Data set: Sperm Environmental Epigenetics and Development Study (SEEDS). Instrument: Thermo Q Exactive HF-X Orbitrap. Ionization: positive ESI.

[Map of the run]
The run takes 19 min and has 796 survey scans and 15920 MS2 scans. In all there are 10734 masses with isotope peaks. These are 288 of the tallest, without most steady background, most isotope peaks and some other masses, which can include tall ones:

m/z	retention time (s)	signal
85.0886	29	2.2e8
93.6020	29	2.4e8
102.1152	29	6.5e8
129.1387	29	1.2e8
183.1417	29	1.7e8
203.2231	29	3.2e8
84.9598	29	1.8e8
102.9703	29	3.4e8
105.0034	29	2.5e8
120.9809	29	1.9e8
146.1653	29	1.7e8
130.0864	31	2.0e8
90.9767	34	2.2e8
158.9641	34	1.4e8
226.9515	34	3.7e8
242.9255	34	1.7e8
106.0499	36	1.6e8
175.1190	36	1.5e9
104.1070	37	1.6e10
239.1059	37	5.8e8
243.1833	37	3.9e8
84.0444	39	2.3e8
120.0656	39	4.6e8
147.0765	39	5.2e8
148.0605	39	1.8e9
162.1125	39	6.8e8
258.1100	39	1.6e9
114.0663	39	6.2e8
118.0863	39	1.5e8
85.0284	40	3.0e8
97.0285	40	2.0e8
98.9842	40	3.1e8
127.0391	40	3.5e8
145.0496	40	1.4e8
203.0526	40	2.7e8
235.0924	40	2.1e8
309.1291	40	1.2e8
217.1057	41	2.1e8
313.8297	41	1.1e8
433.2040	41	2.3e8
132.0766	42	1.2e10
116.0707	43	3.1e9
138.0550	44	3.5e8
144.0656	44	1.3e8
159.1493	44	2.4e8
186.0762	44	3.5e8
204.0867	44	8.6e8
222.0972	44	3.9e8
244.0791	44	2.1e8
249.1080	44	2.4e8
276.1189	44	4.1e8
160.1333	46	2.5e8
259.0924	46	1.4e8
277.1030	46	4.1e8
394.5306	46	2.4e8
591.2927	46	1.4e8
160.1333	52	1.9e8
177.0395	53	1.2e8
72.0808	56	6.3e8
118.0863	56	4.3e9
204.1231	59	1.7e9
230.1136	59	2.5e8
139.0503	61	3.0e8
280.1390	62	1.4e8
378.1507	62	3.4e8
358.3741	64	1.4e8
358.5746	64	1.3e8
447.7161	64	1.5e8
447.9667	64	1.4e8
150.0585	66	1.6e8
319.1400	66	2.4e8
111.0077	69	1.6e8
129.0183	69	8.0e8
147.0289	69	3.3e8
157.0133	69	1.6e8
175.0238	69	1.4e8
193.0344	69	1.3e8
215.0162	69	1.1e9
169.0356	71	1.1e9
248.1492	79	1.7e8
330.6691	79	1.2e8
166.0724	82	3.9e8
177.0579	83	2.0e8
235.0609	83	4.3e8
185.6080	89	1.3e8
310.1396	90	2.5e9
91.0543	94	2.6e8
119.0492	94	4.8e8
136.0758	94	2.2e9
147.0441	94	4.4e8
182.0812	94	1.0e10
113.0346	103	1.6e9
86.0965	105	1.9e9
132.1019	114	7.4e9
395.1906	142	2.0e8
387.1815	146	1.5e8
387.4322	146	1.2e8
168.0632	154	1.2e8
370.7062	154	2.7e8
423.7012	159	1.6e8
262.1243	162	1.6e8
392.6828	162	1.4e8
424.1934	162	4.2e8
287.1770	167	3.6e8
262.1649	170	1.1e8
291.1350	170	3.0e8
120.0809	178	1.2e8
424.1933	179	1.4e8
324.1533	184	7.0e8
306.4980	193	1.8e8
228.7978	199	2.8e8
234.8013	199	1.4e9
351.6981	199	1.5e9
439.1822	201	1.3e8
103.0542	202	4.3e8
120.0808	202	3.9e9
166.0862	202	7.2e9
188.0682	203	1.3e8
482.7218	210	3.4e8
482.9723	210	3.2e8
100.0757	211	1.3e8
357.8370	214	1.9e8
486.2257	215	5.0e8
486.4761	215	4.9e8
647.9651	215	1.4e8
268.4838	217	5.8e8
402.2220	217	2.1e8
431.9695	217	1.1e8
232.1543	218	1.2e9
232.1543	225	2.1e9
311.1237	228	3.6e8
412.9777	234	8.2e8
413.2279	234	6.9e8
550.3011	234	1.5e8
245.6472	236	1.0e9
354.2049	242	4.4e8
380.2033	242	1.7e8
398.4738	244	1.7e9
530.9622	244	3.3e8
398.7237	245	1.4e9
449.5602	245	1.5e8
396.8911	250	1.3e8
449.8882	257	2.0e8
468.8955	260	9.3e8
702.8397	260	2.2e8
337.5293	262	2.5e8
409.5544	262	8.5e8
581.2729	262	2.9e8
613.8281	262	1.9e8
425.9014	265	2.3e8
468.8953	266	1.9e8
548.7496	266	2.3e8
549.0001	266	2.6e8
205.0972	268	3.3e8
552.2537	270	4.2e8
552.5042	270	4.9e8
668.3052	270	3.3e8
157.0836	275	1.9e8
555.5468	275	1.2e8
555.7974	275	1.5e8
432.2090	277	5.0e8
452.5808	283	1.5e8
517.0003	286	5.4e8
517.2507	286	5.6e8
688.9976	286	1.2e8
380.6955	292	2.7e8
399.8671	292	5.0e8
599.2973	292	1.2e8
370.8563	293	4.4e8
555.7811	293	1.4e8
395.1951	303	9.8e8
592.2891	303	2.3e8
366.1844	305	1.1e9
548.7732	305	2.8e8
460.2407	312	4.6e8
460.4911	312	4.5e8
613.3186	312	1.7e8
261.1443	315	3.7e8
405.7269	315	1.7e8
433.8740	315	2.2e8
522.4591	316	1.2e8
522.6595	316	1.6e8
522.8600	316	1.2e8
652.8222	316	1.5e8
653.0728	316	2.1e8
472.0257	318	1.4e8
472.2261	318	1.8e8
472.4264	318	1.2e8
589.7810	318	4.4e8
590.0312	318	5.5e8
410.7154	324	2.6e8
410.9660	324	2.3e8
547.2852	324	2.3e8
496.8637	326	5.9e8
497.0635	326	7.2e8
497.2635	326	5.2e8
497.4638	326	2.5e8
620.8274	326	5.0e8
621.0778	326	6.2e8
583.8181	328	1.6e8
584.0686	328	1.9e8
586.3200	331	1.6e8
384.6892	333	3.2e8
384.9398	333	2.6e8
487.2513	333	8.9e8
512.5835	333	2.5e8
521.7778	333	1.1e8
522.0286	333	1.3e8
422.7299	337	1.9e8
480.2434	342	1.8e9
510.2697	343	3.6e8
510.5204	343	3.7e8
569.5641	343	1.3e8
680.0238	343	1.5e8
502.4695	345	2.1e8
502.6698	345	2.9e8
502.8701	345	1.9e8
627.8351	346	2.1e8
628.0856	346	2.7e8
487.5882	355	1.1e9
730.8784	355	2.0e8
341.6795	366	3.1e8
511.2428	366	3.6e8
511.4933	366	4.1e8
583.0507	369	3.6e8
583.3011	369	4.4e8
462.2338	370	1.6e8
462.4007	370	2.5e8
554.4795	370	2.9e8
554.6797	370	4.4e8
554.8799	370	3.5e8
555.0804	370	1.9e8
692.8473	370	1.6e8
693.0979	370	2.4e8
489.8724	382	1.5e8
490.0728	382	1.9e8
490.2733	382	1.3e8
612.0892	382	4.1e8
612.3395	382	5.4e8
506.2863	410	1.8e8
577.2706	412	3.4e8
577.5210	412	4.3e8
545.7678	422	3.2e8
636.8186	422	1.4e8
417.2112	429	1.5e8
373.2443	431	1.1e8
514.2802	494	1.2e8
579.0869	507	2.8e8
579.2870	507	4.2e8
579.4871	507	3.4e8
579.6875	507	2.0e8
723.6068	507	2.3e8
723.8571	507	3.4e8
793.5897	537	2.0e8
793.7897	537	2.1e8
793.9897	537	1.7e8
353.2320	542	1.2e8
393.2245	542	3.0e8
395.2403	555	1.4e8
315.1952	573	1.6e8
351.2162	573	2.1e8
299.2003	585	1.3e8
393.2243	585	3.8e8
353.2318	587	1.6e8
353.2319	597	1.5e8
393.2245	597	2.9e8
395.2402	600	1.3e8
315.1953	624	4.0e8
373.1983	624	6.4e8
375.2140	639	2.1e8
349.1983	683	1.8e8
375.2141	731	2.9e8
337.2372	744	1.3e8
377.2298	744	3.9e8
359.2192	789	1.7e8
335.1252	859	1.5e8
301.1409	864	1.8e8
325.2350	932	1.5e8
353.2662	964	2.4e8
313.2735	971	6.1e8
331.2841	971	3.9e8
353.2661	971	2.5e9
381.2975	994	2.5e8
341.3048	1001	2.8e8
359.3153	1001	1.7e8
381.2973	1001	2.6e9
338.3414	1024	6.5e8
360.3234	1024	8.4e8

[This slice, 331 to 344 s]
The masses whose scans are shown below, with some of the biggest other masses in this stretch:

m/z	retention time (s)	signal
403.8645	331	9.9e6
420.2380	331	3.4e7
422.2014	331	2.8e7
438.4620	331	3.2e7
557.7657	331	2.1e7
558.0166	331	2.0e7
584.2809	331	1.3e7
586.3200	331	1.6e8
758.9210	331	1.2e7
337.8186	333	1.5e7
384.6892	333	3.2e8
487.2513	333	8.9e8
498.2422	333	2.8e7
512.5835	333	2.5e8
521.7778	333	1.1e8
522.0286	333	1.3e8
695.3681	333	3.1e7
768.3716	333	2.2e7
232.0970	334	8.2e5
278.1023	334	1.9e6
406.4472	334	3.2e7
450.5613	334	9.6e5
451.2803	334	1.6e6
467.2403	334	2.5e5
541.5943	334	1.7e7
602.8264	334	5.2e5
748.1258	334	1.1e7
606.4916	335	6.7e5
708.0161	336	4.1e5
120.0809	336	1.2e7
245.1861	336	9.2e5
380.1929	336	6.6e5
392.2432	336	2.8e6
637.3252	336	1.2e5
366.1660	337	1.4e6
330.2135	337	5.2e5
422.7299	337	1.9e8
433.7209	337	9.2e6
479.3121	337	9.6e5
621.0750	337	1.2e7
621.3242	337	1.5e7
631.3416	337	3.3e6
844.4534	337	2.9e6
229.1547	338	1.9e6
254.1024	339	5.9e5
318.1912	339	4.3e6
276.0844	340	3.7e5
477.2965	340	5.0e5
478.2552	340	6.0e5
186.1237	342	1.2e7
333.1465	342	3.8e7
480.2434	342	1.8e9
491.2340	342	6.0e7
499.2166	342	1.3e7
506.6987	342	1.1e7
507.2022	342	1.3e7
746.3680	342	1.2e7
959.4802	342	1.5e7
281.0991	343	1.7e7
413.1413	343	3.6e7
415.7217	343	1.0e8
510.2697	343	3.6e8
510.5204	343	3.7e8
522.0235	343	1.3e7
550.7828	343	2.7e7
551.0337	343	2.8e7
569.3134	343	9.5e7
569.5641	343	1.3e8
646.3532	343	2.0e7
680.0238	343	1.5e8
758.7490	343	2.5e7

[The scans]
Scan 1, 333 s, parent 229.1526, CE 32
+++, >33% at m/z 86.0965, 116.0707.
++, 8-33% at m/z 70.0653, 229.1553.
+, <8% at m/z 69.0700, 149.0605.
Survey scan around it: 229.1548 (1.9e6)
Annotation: Low-mass fragments fit 86.0965 C5H12N+. Possible markers: 86.0965 (leucine or isoleucine immonium).

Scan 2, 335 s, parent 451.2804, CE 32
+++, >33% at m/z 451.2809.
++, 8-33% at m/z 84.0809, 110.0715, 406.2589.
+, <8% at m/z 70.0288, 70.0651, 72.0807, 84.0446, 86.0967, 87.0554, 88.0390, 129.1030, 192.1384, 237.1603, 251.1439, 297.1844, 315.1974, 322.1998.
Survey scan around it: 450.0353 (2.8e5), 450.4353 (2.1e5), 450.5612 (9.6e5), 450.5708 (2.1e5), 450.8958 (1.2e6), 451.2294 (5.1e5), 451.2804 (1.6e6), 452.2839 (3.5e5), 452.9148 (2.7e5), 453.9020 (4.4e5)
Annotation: Precursor loses CH3NO to 406.2589. Low-mass fragments fit 129.1030 C6H13N2O+, 110.0715 C5H8N3+, 88.0390 C3H6NO2+, 87.0554 C3H7N2O+, 86.0967 C5H12N+, 84.0809 C5H10N+, 84.0446 C4H6NO+, 72.0807 C4H10N+, 70.0651 C4H8N+, 70.0288 C3H4NO+. Possible markers: 110.0715 (histidine immonium), 84.0809 (lysine or pipecolate immonium), 84.0446 (glutamate or glutamine fragment). The spectrum may be mixed.

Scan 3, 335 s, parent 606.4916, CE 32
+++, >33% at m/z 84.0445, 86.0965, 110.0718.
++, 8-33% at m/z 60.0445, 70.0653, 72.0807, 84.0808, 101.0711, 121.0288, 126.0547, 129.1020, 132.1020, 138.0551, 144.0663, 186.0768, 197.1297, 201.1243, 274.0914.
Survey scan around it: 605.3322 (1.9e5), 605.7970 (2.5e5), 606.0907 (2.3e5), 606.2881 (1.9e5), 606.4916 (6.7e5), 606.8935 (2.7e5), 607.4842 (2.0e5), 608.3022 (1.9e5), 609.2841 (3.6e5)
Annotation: Low-mass fragments fit 138.0551 C7H8NO2+, 132.1020 C6H14NO2+, 129.1020 C6H13N2O+, 126.0547 C6H8NO2+, 110.0718 C5H8N3+, 101.0711 C4H9N2O+, 86.0965 C5H12N+, 84.0808 C5H10N+, 84.0445 C4H6NO+, 72.0807 C4H10N+, 70.0653 C4H8N+, 60.0445 C2H6NO+. Possible markers: 110.0718 (histidine immonium), 86.0965 (leucine or isoleucine immonium), 84.0808 (lysine or pipecolate immonium). The spectrum may be mixed.

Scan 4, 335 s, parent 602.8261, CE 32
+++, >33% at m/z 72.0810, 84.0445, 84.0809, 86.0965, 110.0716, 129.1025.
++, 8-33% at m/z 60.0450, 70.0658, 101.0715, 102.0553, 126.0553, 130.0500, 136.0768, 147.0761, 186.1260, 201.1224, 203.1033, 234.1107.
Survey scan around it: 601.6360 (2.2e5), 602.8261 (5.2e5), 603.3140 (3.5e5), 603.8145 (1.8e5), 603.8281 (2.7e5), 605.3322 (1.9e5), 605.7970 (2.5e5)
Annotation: Low-mass fragments fit 147.0761 C5H11N2O3+, 130.0500 C5H8NO3+, 129.1025 C6H13N2O+, 126.0553 C6H8NO2+, 110.0716 C5H8N3+, 102.0553 C4H8NO2+, 101.0715 C4H9N2O+, 86.0965 C5H12N+, 84.0809 C5H10N+, 84.0445 C4H6NO+, 72.0810 C4H10N+, 70.0658 C4H8N+, 60.0450 C2H6NO+. Possible markers: 110.0716 (histidine immonium), 86.0965 (leucine or isoleucine immonium), 84.0809 (lysine or pipecolate immonium).

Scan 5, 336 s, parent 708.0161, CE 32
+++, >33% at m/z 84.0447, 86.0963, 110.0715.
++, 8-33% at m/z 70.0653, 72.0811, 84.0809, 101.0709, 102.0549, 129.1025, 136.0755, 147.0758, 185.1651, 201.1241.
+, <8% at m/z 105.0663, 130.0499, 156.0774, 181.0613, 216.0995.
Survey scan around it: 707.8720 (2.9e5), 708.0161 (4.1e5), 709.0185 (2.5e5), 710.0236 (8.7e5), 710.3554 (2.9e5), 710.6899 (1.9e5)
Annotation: Low-mass fragments fit 136.0755 C8H10NO+, 130.0499 C5H8NO3+, 129.1025 C6H13N2O+, 110.0715 C5H8N3+, 105.0663 C3H9N2O2+, 102.0549 C4H8NO2+, 101.0709 C4H9N2O+, 86.0963 C5H12N+, 84.0809 C5H10N+, 84.0447 C4H6NO+, 72.0811 C4H10N+, 70.0653 C4H8N+. Possible markers: 110.0715 (histidine immonium), 86.0963 (leucine or isoleucine immonium), 84.0809 (lysine or pipecolate immonium).

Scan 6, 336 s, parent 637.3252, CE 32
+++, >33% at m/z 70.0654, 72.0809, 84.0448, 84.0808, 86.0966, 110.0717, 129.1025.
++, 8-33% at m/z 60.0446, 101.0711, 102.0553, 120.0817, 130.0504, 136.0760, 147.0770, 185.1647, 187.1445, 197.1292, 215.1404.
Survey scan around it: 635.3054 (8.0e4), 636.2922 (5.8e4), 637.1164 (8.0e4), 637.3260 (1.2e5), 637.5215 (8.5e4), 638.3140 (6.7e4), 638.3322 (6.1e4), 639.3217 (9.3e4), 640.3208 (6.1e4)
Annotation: Low-mass fragments fit 147.0770 C5H11N2O3+, 136.0760 C8H10NO+, 130.0504 C5H8NO3+, 129.1025 C6H13N2O+, 110.0717 C5H8N3+, 102.0553 C4H8NO2+, 101.0711 C4H9N2O+, 86.0966 C5H12N+, 84.0808 C5H10N+, 84.0448 C4H6NO+, 72.0809 C4H10N+, 70.0654 C4H8N+, 60.0446 C2H6NO+. Possible markers: 110.0717 (histidine immonium), 86.0966 (leucine or isoleucine immonium), 84.0808 (lysine or pipecolate immonium). The spectrum may be mixed.

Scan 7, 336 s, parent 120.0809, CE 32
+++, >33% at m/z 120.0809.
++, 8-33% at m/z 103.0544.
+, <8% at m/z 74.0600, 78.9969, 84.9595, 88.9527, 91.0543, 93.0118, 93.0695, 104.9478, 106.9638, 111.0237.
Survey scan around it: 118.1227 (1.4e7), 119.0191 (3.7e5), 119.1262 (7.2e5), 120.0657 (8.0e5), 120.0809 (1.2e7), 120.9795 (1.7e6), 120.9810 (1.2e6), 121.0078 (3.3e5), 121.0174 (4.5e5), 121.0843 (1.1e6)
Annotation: Ion formula C8H10N+; adduct and structure open. This scan alone may not settle the call. (p = 0.98).
Annotated peaks:
m/z 120.0809 C8H10N+ precursor
m/z 103.0544 C8H7+ loss of NH3
m/z 93.0695 C7H9+ loss of HCN
m/z 91.0543 C7H7+ loss of CH3N

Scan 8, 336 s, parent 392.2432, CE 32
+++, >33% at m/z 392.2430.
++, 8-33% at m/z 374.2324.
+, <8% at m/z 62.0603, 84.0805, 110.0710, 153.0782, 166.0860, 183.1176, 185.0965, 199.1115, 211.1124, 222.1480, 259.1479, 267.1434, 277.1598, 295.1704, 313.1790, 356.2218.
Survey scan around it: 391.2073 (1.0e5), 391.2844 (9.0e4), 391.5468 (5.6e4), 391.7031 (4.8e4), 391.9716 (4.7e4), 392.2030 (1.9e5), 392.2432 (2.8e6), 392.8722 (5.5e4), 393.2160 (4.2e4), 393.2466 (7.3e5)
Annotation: Tentative composition C22H34NO5+. (p = 0.90).
Annotated peaks:
m/z 392.2430 C22H34NO5+ precursor
m/z 374.2324 C22H32NO4+ loss of H2O
m/z 356.2218 C22H30NO3+ loss of 2 H2O
m/z 313.1790 C20H25O3+
m/z 295.1704 C20H23O2+
m/z 277.1598 C20H21O+
m/z 259.1479 C20H19+
m/z 211.1124 C15H15O+
m/z 199.1115 C14H15O+
m/z 185.0965 C13H13O+
m/z 183.1176 C14H15+
m/z 166.0860 C9H12NO2+
m/z 153.0782 C8H11NO2+•
m/z 84.0805 C5H10N+
m/z 62.0603 C2H8NO+

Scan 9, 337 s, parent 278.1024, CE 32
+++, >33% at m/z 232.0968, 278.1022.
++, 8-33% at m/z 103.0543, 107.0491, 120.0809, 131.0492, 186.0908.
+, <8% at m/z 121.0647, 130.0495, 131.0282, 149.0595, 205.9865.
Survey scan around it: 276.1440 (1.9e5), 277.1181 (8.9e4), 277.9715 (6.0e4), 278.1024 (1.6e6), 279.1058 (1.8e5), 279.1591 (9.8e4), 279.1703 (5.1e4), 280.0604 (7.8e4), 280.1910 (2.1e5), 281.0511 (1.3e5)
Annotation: Ion C14H16NO5+, likely [M+H]+ of C14H15NO5; structure open. (p = 0.85).
Annotated peaks:
m/z 278.1022 C14H16NO5+ precursor
m/z 232.0968 C13H14NO3+ loss of CH2O2
m/z 186.0908 C12H12NO+ loss of C2H4O4
m/z 149.0595 C9H9O2+
m/z 131.0492 C9H7O+
m/z 120.0809 C8H10N+
m/z 107.0491 C7H7O+
m/z 103.0543 C8H7+
Possible structures (probability):
O=C(O)C1CCC(=O)N1C(Cc1ccccc1)C(=O)O as [M+H]+ (in silico), p=0.17
2-[[(1R)-1-carboxy-2-phenylethyl]amino]pentanedioic acid, O=C(O)CCC(NC(Cc1ccccc1)C(=O)O)C(=O)O as [M+H-H2O]+, p=0.07
O=C(O)C1CC(=O)N(C(Cc2ccccc2)C(=O)O)C1 as [M+H]+, p=0.05
CC(=CC(=O)O)C(=O)NC(Cc1ccccc1)C(=O)O as [M+H]+, p=0.04
none of these, p=0.67

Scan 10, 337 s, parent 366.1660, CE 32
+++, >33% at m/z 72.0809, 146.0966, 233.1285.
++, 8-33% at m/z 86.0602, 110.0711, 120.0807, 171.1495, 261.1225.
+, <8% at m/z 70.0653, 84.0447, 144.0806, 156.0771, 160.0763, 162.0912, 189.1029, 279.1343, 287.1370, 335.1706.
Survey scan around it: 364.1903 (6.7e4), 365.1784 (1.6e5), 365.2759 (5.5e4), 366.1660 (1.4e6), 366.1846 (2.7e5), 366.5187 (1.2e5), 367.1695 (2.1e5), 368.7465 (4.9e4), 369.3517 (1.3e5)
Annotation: Ion C17H24N3O6+, likely [M+H]+ of C17H23N3O6; structure open. (p = 0.94).
Annotated peaks:
m/z 279.1343 C14H19N2O4+ loss of C3H5NO2
m/z 233.1285 C13H17N2O2+
m/z 189.1029 C11H13N2O+
m/z 171.1495 C9H19N2O+
m/z 162.0912 C10H12NO+
m/z 160.0763 C10H10NO+
m/z 146.0966 C10H12N+
m/z 144.0806 C10H10N+
m/z 120.0807 C8H10N+
m/z 110.0711 C5H8N3+
m/z 86.0602 C4H8NO+
m/z 72.0809 C4H10N+
m/z 70.0653 C4H8N+

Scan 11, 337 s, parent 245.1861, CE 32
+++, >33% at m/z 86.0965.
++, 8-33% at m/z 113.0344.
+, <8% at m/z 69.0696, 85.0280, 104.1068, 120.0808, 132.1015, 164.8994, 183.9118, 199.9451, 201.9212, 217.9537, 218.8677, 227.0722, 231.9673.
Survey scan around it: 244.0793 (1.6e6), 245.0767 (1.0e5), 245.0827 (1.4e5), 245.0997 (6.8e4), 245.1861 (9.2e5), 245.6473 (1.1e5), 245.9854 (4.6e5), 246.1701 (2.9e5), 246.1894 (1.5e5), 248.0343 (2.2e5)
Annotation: Ion C12H25N2O3+, likely [M+H]+ of C12H24N2O3; structure open. (p = 0.96).
Annotated peaks:
m/z 113.0344 C4H5N2O2+
m/z 86.0965 C5H12N+
Possible structures for C12H24N2O3 [M+H]+ (probability):
Isoleucylisoleucine, CCC(C)C(N)C(=O)NC(C(=O)O)C(C)CC, p=0.06
Leucylleucine, CC(C)CC(N)C(=O)NC(CC(C)C)C(=O)O, p=0.05
H-Leu-Ile-OH, CCC(C)C(NC(=O)C(N)CC(C)C)C(=O)O, p=0.05
H-Ile-Leu-OH, CCC(C)C(N)C(=O)NC(CC(C)C)C(=O)O, p=0.04
none of these, p=0.80

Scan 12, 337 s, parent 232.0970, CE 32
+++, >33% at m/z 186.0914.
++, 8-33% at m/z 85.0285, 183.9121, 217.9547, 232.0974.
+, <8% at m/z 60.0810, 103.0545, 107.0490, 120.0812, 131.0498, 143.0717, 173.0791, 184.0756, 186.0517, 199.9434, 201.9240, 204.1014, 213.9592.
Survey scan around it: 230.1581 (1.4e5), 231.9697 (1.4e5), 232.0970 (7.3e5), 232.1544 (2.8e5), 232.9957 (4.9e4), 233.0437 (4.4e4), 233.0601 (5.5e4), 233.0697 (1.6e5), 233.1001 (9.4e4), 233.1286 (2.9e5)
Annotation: Appears at about the same time as scan 9, whose fragments include this mass, so it may be a piece formed before the scan. From this scan alone: Ion formula C13H14NO3+; adduct and structure open. (p = 0.99).
Annotated peaks:
m/z 232.0974 C13H14NO3+ precursor
m/z 186.0914 C12H12NO+ loss of CH2O2
m/z 131.0498 C9H7O+
m/z 120.0812 C8H10N+
m/z 103.0545 C8H7+
m/z 85.0285 C4H5O2+

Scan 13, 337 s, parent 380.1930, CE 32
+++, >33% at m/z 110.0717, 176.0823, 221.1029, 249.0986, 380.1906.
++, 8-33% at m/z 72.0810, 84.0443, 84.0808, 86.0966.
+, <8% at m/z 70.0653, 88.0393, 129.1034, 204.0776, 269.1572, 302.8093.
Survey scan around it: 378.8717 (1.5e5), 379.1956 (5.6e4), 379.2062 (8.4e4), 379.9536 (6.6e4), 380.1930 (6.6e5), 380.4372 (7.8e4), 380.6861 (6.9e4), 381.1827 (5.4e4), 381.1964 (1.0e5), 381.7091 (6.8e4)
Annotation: Formula candidates: C17H26N5O5+, score 0.83. Top candidate: [M+H]+ of C17H25N5O5. If C17H26N5O5+: fragments: 249.0986 C11H13N4O3+, 221.1029 C10H13N4O2+, 204.0776 C10H10N3O2+, 176.0823 C9H10N3O+, 110.0717 C5H8N3+, 88.0393 C3H6NO2+, 86.0966 C5H12N+, 84.0808 C5H10N+, 84.0443 C4H6NO+, 72.0810 C4H10N+, 70.0653 C4H8N+.

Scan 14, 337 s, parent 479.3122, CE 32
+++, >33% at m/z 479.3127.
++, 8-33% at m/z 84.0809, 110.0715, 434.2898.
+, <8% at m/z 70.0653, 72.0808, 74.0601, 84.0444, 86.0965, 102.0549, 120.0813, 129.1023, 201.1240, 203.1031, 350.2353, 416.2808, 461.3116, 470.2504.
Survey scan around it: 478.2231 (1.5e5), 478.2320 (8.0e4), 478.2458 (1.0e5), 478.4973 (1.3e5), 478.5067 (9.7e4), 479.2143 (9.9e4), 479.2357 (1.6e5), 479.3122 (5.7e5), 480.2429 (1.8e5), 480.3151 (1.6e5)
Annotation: Low-mass fragments fit 129.1023 C6H13N2O+, 120.0813 C8H10N+, 110.0715 C5H8N3+, 102.0549 C4H8NO2+, 86.0965 C5H12N+, 84.0809 C5H10N+, 84.0444 C4H6NO+, 74.0601 C3H8NO+, 72.0808 C4H10N+, 70.0653 C4H8N+. Possible markers: 110.0715 (histidine immonium), 86.0965 (leucine or isoleucine immonium), 84.0809 (lysine or pipecolate immonium).

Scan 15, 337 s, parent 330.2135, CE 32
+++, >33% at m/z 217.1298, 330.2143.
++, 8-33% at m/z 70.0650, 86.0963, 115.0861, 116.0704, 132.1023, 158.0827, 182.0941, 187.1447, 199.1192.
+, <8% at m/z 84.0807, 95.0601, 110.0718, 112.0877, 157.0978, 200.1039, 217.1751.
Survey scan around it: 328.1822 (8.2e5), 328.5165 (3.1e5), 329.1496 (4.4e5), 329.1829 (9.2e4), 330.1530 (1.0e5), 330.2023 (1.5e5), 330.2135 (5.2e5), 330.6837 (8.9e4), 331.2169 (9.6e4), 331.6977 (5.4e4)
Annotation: Ion C14H28N5O4+, likely [M+H]+ of C14H27N5O4; structure open. (p = 0.96).
Annotated peaks:
m/z 330.2143 C14H28N5O4+ precursor
m/z 217.1298 C8H17N4O3+
m/z 200.1039 C8H14N3O3+
m/z 199.1192 C8H15N4O2+
m/z 187.1447 C9H19N2O2+
m/z 157.0978 C7H13N2O2+
m/z 132.1023 C6H14NO2+
m/z 116.0704 C5H10NO2+
m/z 115.0861 C5H11N2O+
m/z 112.0877 C5H10N3+
m/z 110.0718 C5H8N3+
m/z 95.0601 C5H7N2+
m/z 86.0963 C5H12N+
m/z 84.0807 C5H10N+
m/z 70.0650 C4H8N+

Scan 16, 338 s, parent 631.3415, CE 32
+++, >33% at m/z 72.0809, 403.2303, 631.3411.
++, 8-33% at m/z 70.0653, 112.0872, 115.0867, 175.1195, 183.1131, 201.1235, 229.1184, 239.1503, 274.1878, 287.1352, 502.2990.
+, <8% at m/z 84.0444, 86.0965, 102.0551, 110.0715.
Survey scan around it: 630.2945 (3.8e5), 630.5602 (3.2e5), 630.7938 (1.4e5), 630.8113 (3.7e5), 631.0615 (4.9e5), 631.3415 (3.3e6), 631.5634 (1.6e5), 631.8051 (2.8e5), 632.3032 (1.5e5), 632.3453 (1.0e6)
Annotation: Ion C26H47N8O10+, likely [M+H]+ of C26H46N8O10; structure open. (p = 1.00).
Annotated peaks:
m/z 631.3411 C26H47N8O10+ precursor
m/z 502.2990 C21H40N7O7+
m/z 287.1352 C11H19N4O5+
m/z 274.1878 C11H24N5O3+
m/z 239.1503 C11H19N4O2+
m/z 229.1184 C10H17N2O4+
m/z 201.1235 C9H17N2O3+
m/z 183.1131 C9H15N2O2+
m/z 175.1195 C6H15N4O2+
m/z 115.0867 C5H11N2O+
m/z 112.0872 C5H10N3+
m/z 110.0715 C5H8N3+
m/z 102.0551 C4H8NO2+
m/z 86.0965 C5H12N+
m/z 84.0444 C4H6NO+
m/z 72.0809 C4H10N+
m/z 70.0653 C4H8N+
Possible structures for C26H46N8O10 [M+H]+ (probability):
CC(C)C(NC(=O)C(N)CCC(=O)O)C(=O)NC(C(=O)NC(CCCNC(=N)N)C(=O)NC(CCC(=O)O)C(=O)O)C(C)C (in silico), p=0.11
none of these, p=0.89

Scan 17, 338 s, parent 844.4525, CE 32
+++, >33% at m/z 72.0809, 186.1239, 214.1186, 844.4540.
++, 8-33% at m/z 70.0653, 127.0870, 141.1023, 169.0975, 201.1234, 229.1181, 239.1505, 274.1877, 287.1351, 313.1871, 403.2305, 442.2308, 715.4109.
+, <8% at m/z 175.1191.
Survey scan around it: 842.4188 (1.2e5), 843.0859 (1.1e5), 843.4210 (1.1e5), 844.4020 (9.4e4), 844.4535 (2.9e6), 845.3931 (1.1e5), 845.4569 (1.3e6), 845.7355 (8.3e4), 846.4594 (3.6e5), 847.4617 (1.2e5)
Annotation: Ion C35H62N11O13+, likely [M+H]+ of C35H61N11O13; structure open. (p = 0.93).
Annotated peaks:
m/z 844.4540 C35H62N11O13+ precursor
m/z 715.4109 C30H55N10O10+
m/z 287.1351 C11H19N4O5+
m/z 274.1877 C11H24N5O3+
m/z 239.1505 C11H19N4O2+
m/z 229.1181 C10H17N2O4+
m/z 214.1186 C9H16N3O3+
m/z 201.1234 C9H17N2O3+
m/z 186.1239 C8H16N3O2+
m/z 175.1191 C6H15N4O2+
m/z 169.0975 C8H13N2O2+
m/z 141.1023 C7H13N2O+
m/z 127.0870 C6H11N2O+
m/z 72.0809 C4H10N+
m/z 70.0653 C4H8N+
Possible structures for C35H61N11O13 [M+H]+ (probability):
CC(C)C(NC(=O)C(N)CC(N)=O)C(=O)NC(C(=O)NC(CCC(=O)O)C(=O)NC(C(=O)NC(CCCNC(=N)N)C(=O)NC(CCC(=O)O)C(=O)O)C(C)C)C(C)C (in silico), p=0.13
none of these, p=0.87

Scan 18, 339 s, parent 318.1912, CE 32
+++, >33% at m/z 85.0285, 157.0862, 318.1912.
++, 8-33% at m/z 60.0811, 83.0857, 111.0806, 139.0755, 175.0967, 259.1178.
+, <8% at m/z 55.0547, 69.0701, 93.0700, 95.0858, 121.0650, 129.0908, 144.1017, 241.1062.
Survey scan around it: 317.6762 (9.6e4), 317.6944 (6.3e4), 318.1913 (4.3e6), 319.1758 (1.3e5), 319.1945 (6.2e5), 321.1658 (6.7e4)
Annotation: A weak lead: CAR 8:1;O2, C15H27NO6, [M+H]+. (p = 0.53).
Annotated peaks:
m/z 318.1912 C15H28NO6+ precursor
m/z 259.1178 C12H19O6+ loss of C3H9N
m/z 175.0967 C8H15O4+
m/z 157.0862 C8H13O3+
m/z 144.1017 C7H14NO2+
m/z 139.0755 C8H11O2+
m/z 121.0650 C8H9O+
m/z 111.0806 C7H11O+
m/z 85.0285 C4H5O2+
m/z 83.0857 C6H11+
m/z 60.0811 C3H10N+

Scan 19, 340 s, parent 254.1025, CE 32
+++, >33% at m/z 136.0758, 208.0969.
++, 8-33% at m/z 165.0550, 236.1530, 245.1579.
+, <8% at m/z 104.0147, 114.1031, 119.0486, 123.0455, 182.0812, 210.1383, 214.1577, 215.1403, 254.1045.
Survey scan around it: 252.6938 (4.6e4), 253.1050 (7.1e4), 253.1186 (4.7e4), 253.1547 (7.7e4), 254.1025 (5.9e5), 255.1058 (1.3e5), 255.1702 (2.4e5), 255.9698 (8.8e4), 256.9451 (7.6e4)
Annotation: [M+H]+ of C12H15NO5, probably N-Lactoyl-tyrosine (N-Lac-Tyr), CC(O)C(=O)NC(Cc1ccc(O)cc1)C(=O)O. (p = 0.88). Likely class: Carboxylic acids and derivatives.
Annotated peaks:
m/z 254.1045 C12H16NO5+ precursor
m/z 208.0969 C11H14NO3+ loss of CH2O2
m/z 182.0812 C9H12NO3+ (piece *NC(Cc1ccc(O)cc1)C(=O)O)
m/z 165.0550 C9H9O3+ (piece *C(Cc1ccc(O)cc1)C(=O)O)
m/z 136.0758 C8H10NO+ tyrosine immonium
m/z 119.0486 C8H7O+
Possible structures for C12H15NO5 [M+H]+ (probability):
N-Lactoyl-tyrosine (N-Lac-Tyr), CC(O)C(=O)NC(Cc1ccc(O)cc1)C(=O)O, p=0.88
none of these, p=0.12

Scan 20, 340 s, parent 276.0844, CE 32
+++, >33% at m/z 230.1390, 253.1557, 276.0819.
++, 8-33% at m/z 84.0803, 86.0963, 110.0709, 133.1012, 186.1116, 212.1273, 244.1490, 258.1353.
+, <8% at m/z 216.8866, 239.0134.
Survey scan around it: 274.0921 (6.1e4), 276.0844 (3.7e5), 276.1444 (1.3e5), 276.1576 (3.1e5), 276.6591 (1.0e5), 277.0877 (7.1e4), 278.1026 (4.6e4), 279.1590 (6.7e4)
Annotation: Ion formula C12H15NNaO5+; adduct and structure open. Another ion of the same compound would help confirm this. Some main peaks are unassigned, so the spectrum may be mixed. The spectrum may be mixed.

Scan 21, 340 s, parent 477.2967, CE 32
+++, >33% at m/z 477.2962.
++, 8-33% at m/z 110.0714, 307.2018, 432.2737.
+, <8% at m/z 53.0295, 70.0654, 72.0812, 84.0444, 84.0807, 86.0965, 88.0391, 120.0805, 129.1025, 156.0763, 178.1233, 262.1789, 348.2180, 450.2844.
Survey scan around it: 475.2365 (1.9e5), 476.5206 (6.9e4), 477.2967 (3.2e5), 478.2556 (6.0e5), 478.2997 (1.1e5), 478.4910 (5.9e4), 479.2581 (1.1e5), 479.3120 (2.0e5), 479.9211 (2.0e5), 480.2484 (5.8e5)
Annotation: Low-mass fragments fit 156.0763 C6H10N3O2+, 129.1025 C6H13N2O+, 120.0805 C8H10N+, 110.0714 C5H8N3+, 88.0391 C3H6NO2+, 86.0965 C5H12N+, 84.0807 C5H10N+, 84.0444 C4H6NO+, 72.0812 C4H10N+, 70.0654 C4H8N+. Possible markers: 110.0714 (histidine immonium), 86.0965 (leucine or isoleucine immonium), 84.0807 (lysine or pipecolate immonium).

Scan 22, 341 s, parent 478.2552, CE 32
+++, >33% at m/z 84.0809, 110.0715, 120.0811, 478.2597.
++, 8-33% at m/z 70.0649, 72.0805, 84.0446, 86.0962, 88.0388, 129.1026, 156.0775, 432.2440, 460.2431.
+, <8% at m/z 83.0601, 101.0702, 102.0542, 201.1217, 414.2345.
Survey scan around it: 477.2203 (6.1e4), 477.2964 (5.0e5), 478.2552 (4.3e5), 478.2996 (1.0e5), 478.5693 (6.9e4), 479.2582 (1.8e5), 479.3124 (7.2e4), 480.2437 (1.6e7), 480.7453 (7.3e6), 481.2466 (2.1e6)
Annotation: Low-mass fragments fit 129.1026 C6H13N2O+, 120.0811 C8H10N+, 110.0715 C5H8N3+, 88.0388 C3H6NO2+, 86.0962 C5H12N+, 84.0809 C5H10N+, 84.0446 C4H6NO+, 83.0601 C4H7N2+, 72.0805 C4H10N+, 70.0649 C4H8N+. Possible markers: 120.0811 (phenylalanine immonium), 110.0715 (histidine immonium), 84.0809 (lysine or pipecolate immonium).

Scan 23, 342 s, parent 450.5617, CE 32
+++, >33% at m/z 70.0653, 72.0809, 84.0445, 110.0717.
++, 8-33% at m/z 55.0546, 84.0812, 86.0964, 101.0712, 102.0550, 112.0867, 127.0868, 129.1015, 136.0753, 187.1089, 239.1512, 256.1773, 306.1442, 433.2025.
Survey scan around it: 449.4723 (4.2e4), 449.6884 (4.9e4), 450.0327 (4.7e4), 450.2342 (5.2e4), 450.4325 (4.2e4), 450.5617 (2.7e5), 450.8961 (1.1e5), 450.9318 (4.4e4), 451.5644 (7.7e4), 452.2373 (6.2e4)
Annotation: Low-mass fragments fit 127.0868 C6H11N2O+, 112.0867 C5H10N3+, 110.0717 C5H8N3+, 102.0550 C4H8NO2+, 101.0712 C4H9N2O+, 86.0964 C5H12N+, 84.0812 C5H10N+, 84.0445 C4H6NO+, 72.0809 C4H10N+, 70.0653 C4H8N+, 55.0546 C4H7+. Possible markers: 110.0717 (histidine immonium), 86.0964 (leucine or isoleucine immonium), 84.0812 (lysine or pipecolate immonium). The spectrum may be mixed.

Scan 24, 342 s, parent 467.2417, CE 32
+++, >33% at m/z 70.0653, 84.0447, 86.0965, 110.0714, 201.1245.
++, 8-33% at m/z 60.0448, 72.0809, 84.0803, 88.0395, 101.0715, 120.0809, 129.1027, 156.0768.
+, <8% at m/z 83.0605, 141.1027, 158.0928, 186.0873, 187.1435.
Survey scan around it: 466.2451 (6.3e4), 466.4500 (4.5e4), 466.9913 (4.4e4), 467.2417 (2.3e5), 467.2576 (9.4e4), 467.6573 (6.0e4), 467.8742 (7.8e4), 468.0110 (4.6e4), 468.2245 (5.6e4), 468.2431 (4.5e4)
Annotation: Low-mass fragments fit 158.0928 C6H12N3O2+, 156.0768 C6H10N3O2+, 141.1027 C7H13N2O+, 129.1027 C6H13N2O+, 120.0809 C8H10N+, 110.0714 C5H8N3+, 101.0715 C4H9N2O+, 88.0395 C3H6NO2+, 86.0965 C5H12N+, 84.0803 C5H10N+, 84.0447 C4H6NO+, 83.0605 C4H7N2+, 72.0809 C4H10N+, 70.0653 C4H8N+, 60.0448 C2H6NO+. Possible markers: 120.0809 (phenylalanine immonium), 110.0714 (histidine immonium), 86.0965 (leucine or isoleucine immonium). The spectrum may be mixed.

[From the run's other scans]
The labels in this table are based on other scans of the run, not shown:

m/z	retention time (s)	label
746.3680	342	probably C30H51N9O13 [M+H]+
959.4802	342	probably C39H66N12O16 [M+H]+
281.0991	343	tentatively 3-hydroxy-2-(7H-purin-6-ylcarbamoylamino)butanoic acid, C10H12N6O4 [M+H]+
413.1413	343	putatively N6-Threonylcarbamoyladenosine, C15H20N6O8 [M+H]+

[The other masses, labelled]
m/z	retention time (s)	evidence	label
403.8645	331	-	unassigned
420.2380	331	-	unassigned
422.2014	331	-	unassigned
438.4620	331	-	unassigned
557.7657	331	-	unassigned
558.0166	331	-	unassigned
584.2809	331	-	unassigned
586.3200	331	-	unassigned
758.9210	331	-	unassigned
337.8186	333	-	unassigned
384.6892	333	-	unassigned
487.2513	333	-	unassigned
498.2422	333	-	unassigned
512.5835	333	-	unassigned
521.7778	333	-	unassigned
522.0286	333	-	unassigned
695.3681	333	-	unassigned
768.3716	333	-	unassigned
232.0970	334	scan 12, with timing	C13H14NO3+, probably an in-source fragment of the molecule that gives 278.1023 (C14H15NO5)
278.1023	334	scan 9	probably C14H15NO5 [M+H]+
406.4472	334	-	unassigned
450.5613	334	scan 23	unassigned
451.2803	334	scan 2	unassigned
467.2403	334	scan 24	unassigned
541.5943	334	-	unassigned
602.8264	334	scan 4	unassigned
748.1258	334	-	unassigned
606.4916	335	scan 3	unassigned
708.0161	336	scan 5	unassigned
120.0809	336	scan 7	probably C8H10N+
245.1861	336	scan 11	probably C12H24N2O3 [M+H]+
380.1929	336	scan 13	unassigned
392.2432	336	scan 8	tentatively C22H34NO5+
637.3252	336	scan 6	unassigned
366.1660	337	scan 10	probably C17H23N3O6 [M+H]+
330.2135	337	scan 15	probably C14H27N5O4 [M+H]+
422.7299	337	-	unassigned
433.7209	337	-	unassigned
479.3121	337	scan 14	unassigned
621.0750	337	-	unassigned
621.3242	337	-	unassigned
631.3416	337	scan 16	probably C26H46N8O10 [M+H]+
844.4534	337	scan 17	probably C35H61N11O13 [M+H]+
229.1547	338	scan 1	unassigned
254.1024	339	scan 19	likely N-Lactoyl-tyrosine (N-Lac-Tyr), C12H15NO5 [M+H]+
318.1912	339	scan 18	tentatively CAR 8:1;O2, C15H27NO6 [M+H]+
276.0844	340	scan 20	probably C12H15NNaO5+ (the spectrum may be mixed)
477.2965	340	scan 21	unassigned
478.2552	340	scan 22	unassigned
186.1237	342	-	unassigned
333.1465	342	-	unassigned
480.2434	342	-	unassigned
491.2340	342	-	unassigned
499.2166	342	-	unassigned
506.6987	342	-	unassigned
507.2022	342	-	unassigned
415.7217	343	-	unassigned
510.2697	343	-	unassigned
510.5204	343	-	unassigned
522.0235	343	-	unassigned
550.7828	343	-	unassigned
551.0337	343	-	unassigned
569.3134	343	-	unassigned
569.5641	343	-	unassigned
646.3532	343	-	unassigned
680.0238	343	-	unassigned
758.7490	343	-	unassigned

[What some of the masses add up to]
- At 334 s, 2 masses probably come from one molecule, C14H15NO5: 278.1023 [M+H]+ and 232.0970 fragment.